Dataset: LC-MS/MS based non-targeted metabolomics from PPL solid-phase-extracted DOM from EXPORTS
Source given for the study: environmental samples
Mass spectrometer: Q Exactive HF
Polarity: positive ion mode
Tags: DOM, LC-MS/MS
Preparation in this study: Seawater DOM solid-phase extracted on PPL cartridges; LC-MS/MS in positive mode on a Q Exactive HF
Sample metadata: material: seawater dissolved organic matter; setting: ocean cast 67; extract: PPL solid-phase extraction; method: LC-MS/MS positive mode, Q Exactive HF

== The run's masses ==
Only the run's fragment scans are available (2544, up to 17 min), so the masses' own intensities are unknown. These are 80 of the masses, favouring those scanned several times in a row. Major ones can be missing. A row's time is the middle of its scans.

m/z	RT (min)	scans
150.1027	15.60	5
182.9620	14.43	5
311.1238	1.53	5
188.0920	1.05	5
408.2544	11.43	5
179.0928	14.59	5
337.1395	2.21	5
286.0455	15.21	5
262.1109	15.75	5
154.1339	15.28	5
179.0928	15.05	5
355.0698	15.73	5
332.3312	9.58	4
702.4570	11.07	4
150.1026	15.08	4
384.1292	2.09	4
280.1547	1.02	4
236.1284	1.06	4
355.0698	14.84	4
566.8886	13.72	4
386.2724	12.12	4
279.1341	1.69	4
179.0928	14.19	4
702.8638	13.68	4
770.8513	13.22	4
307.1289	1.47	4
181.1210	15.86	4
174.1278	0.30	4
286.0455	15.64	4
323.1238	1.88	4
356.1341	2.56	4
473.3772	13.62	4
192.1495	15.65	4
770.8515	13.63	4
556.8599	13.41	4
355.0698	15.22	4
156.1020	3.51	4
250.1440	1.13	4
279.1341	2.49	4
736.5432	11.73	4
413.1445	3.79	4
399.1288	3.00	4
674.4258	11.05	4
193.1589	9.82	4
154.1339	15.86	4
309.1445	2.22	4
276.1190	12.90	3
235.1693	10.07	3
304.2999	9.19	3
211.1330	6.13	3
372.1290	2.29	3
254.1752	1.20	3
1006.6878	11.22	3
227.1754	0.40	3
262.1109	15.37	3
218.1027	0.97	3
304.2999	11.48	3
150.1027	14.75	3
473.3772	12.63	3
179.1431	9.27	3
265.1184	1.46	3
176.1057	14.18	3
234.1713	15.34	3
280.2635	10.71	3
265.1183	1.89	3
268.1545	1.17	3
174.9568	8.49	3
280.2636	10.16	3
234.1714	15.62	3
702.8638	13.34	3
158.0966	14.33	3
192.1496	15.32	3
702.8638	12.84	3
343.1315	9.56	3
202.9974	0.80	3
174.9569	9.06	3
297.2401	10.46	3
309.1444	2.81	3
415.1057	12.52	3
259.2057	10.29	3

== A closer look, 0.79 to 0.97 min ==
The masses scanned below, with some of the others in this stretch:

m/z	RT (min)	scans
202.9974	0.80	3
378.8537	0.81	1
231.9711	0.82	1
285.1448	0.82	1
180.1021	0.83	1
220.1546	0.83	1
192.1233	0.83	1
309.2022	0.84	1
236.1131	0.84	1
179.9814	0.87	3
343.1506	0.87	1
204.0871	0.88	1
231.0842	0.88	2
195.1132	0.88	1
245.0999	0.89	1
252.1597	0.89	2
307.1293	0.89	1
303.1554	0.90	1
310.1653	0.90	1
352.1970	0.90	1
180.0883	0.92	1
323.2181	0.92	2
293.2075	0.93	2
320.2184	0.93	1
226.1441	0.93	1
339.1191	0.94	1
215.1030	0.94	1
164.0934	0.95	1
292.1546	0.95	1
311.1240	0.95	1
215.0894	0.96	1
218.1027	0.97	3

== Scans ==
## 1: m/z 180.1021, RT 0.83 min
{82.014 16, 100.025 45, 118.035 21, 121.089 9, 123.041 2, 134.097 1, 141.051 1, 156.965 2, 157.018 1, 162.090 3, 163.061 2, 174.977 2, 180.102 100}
Ion formula C10H14NO2+; adduct and structure open. This scan alone may not settle the call.

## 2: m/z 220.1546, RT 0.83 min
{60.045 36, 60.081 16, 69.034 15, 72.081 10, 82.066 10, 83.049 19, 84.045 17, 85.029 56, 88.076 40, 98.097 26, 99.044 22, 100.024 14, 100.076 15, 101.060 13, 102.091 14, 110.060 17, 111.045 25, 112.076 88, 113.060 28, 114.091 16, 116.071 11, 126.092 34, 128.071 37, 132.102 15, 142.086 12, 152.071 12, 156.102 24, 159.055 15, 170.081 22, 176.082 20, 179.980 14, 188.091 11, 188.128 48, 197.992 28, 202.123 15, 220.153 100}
C10H22NO4+; most likely C10H21NO4 as [M+H]+. No structure assigned.
Fragment ions: m/z 60.045 C2H6NO+; m/z 60.081 C3H10N+; m/z 69.034 C4H5O+; m/z 72.081 C4H10N+; m/z 82.066 C5H8N+; m/z 83.049 C5H7O+; m/z 84.045 C4H6NO+; m/z 85.029 C4H5O2+; m/z 88.076 C4H10NO+; m/z 98.097 C6H12N+; m/z 99.044 C5H7O2+; m/z 100.076 C5H10NO+; m/z 101.060 C5H9O2+; m/z 102.091 C5H12NO+; m/z 110.060 C6H8NO+; m/z 111.045 C6H7O2+; m/z 112.076 C6H10NO+; m/z 113.060 C6H9O2+; m/z 114.091 C6H12NO+; m/z 116.071 C5H10NO2+; m/z 126.092 C7H12NO+; m/z 132.102 C6H14NO2+ (loss of C4H8O2); m/z 142.086 C7H12NO2+; m/z 156.102 C8H14NO2+; m/z 188.128 C9H18NO3+ (loss of CH4O); m/z 220.153 C10H22NO4+ precursor

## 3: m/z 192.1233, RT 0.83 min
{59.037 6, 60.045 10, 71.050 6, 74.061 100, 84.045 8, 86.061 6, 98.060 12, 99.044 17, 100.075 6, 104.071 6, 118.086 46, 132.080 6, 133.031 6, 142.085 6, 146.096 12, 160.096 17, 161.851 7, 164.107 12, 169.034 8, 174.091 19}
Ion formula C8H18NO4+; adduct and structure open.
Structure candidates for C8H17NO4 [M+H]+, most likely first: 5-amino-4,6-dimethoxy-2-methyloxan-3-ol, COC1OC(C)C(O)C(OC)C1N: 9%; 4-amino-2-methoxy-4,6-dimethyloxane-3,5-diol, COC1OC(C)C(O)C(C)(N)C1O (in silico): 7%; 5-amino-2,3-dimethoxy-6-methyloxan-4-ol, COC1OC(C)C(N)C(O)C1OC: 6%; 2-methoxy-6-methyl-4-(methylamino)oxane-3,5-diol, CNC1C(O)C(C)OC(OC)C1O (in silico): 3%; other: 75%
Fragment ions: m/z 60.045 C2H6NO+; m/z 71.050 C4H7O+; m/z 74.061 C3H8NO+; m/z 84.045 C4H6NO+; m/z 86.061 C4H8NO+; m/z 98.060 C5H8NO+; m/z 99.044 C5H7O2+; m/z 100.075 C5H10NO+ (loss of C3H8O3); m/z 104.071 C4H10NO2+ (loss of C4H8O2); m/z 118.086 C5H12NO2+ (loss of C3H6O2); m/z 160.096 C7H14NO3+ (loss of CH4O)

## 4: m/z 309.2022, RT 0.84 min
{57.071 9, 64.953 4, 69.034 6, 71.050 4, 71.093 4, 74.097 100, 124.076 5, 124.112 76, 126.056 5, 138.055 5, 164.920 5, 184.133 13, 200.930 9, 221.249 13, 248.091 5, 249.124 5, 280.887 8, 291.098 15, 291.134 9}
Small ions: 74.097 C4H12N+, 69.034 C4H5O+. Tentative formulas, best first: C13H29N2O6+ 0.35.

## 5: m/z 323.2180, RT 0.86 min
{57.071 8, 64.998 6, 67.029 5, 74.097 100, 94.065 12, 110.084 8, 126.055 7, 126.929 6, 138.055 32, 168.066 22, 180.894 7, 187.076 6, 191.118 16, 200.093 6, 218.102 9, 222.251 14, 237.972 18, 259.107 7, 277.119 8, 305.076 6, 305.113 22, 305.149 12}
Small ions: 94.065 C6H8N+, 74.097 C4H12N+.

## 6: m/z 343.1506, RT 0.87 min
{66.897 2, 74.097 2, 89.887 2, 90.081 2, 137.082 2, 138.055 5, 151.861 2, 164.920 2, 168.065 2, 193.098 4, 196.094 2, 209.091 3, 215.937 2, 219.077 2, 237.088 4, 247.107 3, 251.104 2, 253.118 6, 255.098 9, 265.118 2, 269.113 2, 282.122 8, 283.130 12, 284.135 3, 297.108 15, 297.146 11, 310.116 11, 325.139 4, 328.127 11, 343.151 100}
C15H23N2O7+; most likely C15H22N2O7 as [M+H]+. No structure assigned. Class: Carboxylic acids and derivatives.
Fragment ions: m/z 74.097 C4H12N+; m/z 137.082 C5H13O4+; m/z 138.055 C7H8NO2+; m/z 168.065 C8H10NO3+; m/z 193.098 C10H13N2O2+; m/z 237.088 C11H13N2O4+; m/z 251.104 C12H15N2O4+ (loss of C3H8O3); m/z 255.098 C11H15N2O5+ (loss of C4H8O2); m/z 282.122 C13H18N2O5+•; m/z 283.130 C13H19N2O5+ (loss of C2H4O2); m/z 297.146 C14H21N2O5+ (loss of CH2O2); m/z 310.116 C14H18N2O6+•; m/z 328.127 C14H20N2O7+•; m/z 343.151 C15H23N2O7+ precursor

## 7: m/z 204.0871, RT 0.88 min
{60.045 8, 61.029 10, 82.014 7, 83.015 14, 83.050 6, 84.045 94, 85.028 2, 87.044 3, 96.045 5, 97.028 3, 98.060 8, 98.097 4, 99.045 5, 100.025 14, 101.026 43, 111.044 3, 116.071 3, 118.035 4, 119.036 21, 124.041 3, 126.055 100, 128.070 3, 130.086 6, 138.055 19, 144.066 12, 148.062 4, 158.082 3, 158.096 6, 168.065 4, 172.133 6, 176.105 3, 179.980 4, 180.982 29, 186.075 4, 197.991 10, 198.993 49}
Ion formula C8H14NO5+; adduct and structure open. Possibly formed in the source.
Fragment ions: m/z 60.045 C2H6NO+; m/z 61.029 C2H5O2+; m/z 83.050 C5H7O+; m/z 84.045 C4H6NO+; m/z 96.045 C5H6NO+; m/z 98.060 C5H8NO+; m/z 98.097 C6H12N+; m/z 99.045 C5H7O2+; m/z 126.055 C6H8NO2+ (loss of C2H6O3); m/z 130.086 C6H12NO2+ (loss of C2H2O3); m/z 138.055 C7H8NO2+; m/z 144.066 C6H10NO3+ (loss of C2H4O2)

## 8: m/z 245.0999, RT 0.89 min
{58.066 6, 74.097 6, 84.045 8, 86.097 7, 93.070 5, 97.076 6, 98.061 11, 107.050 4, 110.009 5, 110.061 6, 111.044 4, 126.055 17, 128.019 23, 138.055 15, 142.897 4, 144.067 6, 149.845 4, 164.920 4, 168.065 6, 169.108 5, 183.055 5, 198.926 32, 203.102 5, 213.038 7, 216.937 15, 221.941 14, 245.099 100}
Small ions: 138.055 C7H8NO2+, 126.055 C6H8NO2+, 110.061 C6H8NO+, 107.050 C7H7O+, 98.061 C5H8NO+, 97.076 C5H9N2+, 93.070 C7H9+, 86.097 C5H12N+, 84.045 C4H6NO+, 74.097 C4H12N+. Often a marker: 86.097 (leucine or isoleucine immonium), 84.045 (glutamate or glutamine fragment); isomers are possible.

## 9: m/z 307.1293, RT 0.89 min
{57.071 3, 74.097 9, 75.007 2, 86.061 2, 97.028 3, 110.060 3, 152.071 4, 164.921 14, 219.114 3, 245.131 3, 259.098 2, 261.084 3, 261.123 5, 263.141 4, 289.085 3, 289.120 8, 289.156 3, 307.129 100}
Ion formula probably C15H19N2O5+.
Fragment ions: m/z 57.071 C4H9+; m/z 74.097 C4H12N+; m/z 75.007 C2H3O3+; m/z 97.028 C5H5O2+; m/z 110.060 C6H8NO+; m/z 152.071 C8H10NO2+; m/z 219.114 C12H15N2O2+ (loss of C3H4O3); m/z 261.123 C14H17N2O3+ (loss of CH2O2); m/z 263.141 C14H19N2O3+ (loss of CO2); m/z 289.120 C15H17N2O4+ (loss of H2O); m/z 307.129 C15H19N2O5+ precursor

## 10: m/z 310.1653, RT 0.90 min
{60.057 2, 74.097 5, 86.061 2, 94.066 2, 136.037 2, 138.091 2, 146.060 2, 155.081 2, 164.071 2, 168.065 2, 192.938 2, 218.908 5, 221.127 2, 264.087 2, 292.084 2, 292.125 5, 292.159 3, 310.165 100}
Ion formula probably C16H24NO5+. This scan alone may not settle the call.

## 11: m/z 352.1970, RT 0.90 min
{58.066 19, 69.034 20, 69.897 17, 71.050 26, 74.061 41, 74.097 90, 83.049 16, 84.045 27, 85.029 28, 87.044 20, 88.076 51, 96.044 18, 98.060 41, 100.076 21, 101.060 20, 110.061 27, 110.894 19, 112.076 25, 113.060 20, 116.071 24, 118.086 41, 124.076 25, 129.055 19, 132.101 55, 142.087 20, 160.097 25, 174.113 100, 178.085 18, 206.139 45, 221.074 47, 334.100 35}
C15H30NO8+; most likely C15H29NO8 as [M+H]+. No structure assigned. Class: Organooxygen compounds. This scan alone may not settle the call.
Fragment ions: m/z 58.066 C3H8N+; m/z 69.034 C4H5O+; m/z 71.050 C4H7O+; m/z 74.061 C3H8NO+; m/z 74.097 C4H12N+; m/z 83.049 C5H7O+; m/z 84.045 C4H6NO+; m/z 85.029 C4H5O2+; m/z 87.044 C4H7O2+; m/z 88.076 C4H10NO+; m/z 96.044 C5H6NO+; m/z 98.060 C5H8NO+; m/z 100.076 C5H10NO+; m/z 101.060 C5H9O2+; m/z 110.061 C6H8NO+; m/z 112.076 C6H10NO+; m/z 113.060 C6H9O2+; m/z 116.071 C5H10NO2+; m/z 118.086 C5H12NO2+; m/z 124.076 C7H10NO+; m/z 129.055 C6H9O3+; m/z 142.087 C7H12NO2+; m/z 160.097 C7H14NO3+; m/z 174.113 C8H16NO3+; m/z 206.139 C9H20NO4+

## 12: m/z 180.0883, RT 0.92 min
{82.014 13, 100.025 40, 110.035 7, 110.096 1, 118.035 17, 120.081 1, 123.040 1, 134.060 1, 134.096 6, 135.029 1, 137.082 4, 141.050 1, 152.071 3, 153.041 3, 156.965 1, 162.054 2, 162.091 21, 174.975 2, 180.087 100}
Neutral losses: HNCO to 137.082. Small ions: 110.035 C4H4N3O+.

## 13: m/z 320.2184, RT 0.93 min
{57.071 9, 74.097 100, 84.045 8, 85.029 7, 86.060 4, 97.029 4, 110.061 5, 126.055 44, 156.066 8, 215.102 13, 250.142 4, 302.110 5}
Ion formula probably C14H30N3O5+. This ion alone may not settle the call.
Fragment ions: m/z 57.071 C4H9+; m/z 74.097 C4H12N+; m/z 84.045 C4H6NO+; m/z 85.029 C4H5O2+; m/z 86.060 C4H8NO+; m/z 97.029 C5H5O2+; m/z 110.061 C6H8NO+; m/z 126.055 C6H8NO2+; m/z 156.066 C7H10NO3+

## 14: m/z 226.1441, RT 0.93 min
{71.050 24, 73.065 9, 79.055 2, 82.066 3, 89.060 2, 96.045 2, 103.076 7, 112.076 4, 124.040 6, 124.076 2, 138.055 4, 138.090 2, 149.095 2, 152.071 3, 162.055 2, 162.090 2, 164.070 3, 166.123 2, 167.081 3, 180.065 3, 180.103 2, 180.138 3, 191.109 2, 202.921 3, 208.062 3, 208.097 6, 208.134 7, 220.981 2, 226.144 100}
C12H20NO3+; most likely C12H19NO3 as [M+H]+. No structure assigned.
Fragment ions: m/z 71.050 C4H7O+; m/z 73.065 C4H9O+; m/z 79.055 C6H7+; m/z 82.066 C5H8N+; m/z 96.045 C5H6NO+; m/z 103.076 C5H11O2+; m/z 112.076 C6H10NO+; m/z 124.040 C6H6NO2+; m/z 124.076 C7H10NO+; m/z 138.055 C7H8NO2+ (loss of C5H12O); m/z 152.071 C8H10NO2+ (loss of C4H10O); m/z 164.070 C9H10NO2+; m/z 166.123 C10H16NO+ (loss of C2H4O2); m/z 180.103 C10H14NO2+ (loss of C2H6O); m/z 180.138 C11H18NO+ (loss of CH2O2); m/z 208.134 C12H18NO2+ (loss of H2O); m/z 226.144 C12H20NO3+ precursor

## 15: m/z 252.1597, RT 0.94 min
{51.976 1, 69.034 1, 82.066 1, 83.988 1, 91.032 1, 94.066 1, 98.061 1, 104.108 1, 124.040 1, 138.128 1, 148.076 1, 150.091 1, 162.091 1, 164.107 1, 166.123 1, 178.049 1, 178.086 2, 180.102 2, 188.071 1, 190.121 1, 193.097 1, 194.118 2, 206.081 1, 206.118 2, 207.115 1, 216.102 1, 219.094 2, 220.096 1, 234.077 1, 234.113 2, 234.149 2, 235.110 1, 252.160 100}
Ion formula probably C14H22NO3+.
Fragment ions: m/z 69.034 C4H5O+; m/z 82.066 C5H8N+; m/z 94.066 C6H8N+; m/z 98.061 C5H8NO+; m/z 104.108 C5H14NO+; m/z 124.040 C6H6NO2+; m/z 138.128 C9H16N+; m/z 148.076 C9H10NO+; m/z 150.091 C9H12NO+; m/z 162.091 C10H12NO+ (loss of C4H10O2); m/z 164.107 C10H14NO+ (loss of C4H8O2); m/z 166.123 C10H16NO+ (loss of C4H6O2); m/z 178.086 C10H12NO2+ (loss of C4H10O); m/z 180.102 C10H14NO2+ (loss of C4H8O); m/z 194.118 C11H16NO2+ (loss of C3H6O); m/z 206.118 C12H16NO2+ (loss of C2H6O); m/z 234.149 C14H20NO2+ (loss of H2O); m/z 252.160 C14H22NO3+ precursor

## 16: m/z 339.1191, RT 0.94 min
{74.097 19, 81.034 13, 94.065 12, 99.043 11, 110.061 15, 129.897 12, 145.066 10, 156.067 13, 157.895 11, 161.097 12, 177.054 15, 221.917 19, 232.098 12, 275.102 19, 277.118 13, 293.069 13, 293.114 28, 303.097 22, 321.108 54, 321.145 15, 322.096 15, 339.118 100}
Ion formula probably C15H19N2O7+. This scan alone may not settle the call.

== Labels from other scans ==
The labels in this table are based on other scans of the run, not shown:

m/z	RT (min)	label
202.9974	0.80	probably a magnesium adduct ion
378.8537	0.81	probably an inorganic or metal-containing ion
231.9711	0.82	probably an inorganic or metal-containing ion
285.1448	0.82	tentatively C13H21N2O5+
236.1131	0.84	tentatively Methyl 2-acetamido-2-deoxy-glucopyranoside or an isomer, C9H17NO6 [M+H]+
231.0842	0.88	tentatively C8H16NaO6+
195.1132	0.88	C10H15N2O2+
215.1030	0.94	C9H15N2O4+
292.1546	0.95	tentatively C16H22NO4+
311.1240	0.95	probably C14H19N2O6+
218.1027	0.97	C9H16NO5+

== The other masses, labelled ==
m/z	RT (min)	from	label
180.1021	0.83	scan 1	probably C10H14NO2+
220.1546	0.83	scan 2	probably C10H21NO4 [M+H]+
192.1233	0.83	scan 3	C8H18NO4+
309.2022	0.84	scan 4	unlabelled
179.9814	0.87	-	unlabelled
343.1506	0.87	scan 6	probably C15H22N2O7 [M+H]+
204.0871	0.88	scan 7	C8H14NO5+
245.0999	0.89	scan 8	unlabelled
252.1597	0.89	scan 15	tentatively C14H22NO3+
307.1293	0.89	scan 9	tentatively C15H19N2O5+
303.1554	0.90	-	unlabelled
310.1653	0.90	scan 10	tentatively C16H24NO5+
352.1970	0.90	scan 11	probably C15H29NO8 [M+H]+
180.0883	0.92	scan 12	unlabelled
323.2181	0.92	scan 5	unlabelled
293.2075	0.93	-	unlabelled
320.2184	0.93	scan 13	tentatively C14H30N3O5+
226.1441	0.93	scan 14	probably C12H19NO3 [M+H]+
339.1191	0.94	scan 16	tentatively C15H19N2O7+
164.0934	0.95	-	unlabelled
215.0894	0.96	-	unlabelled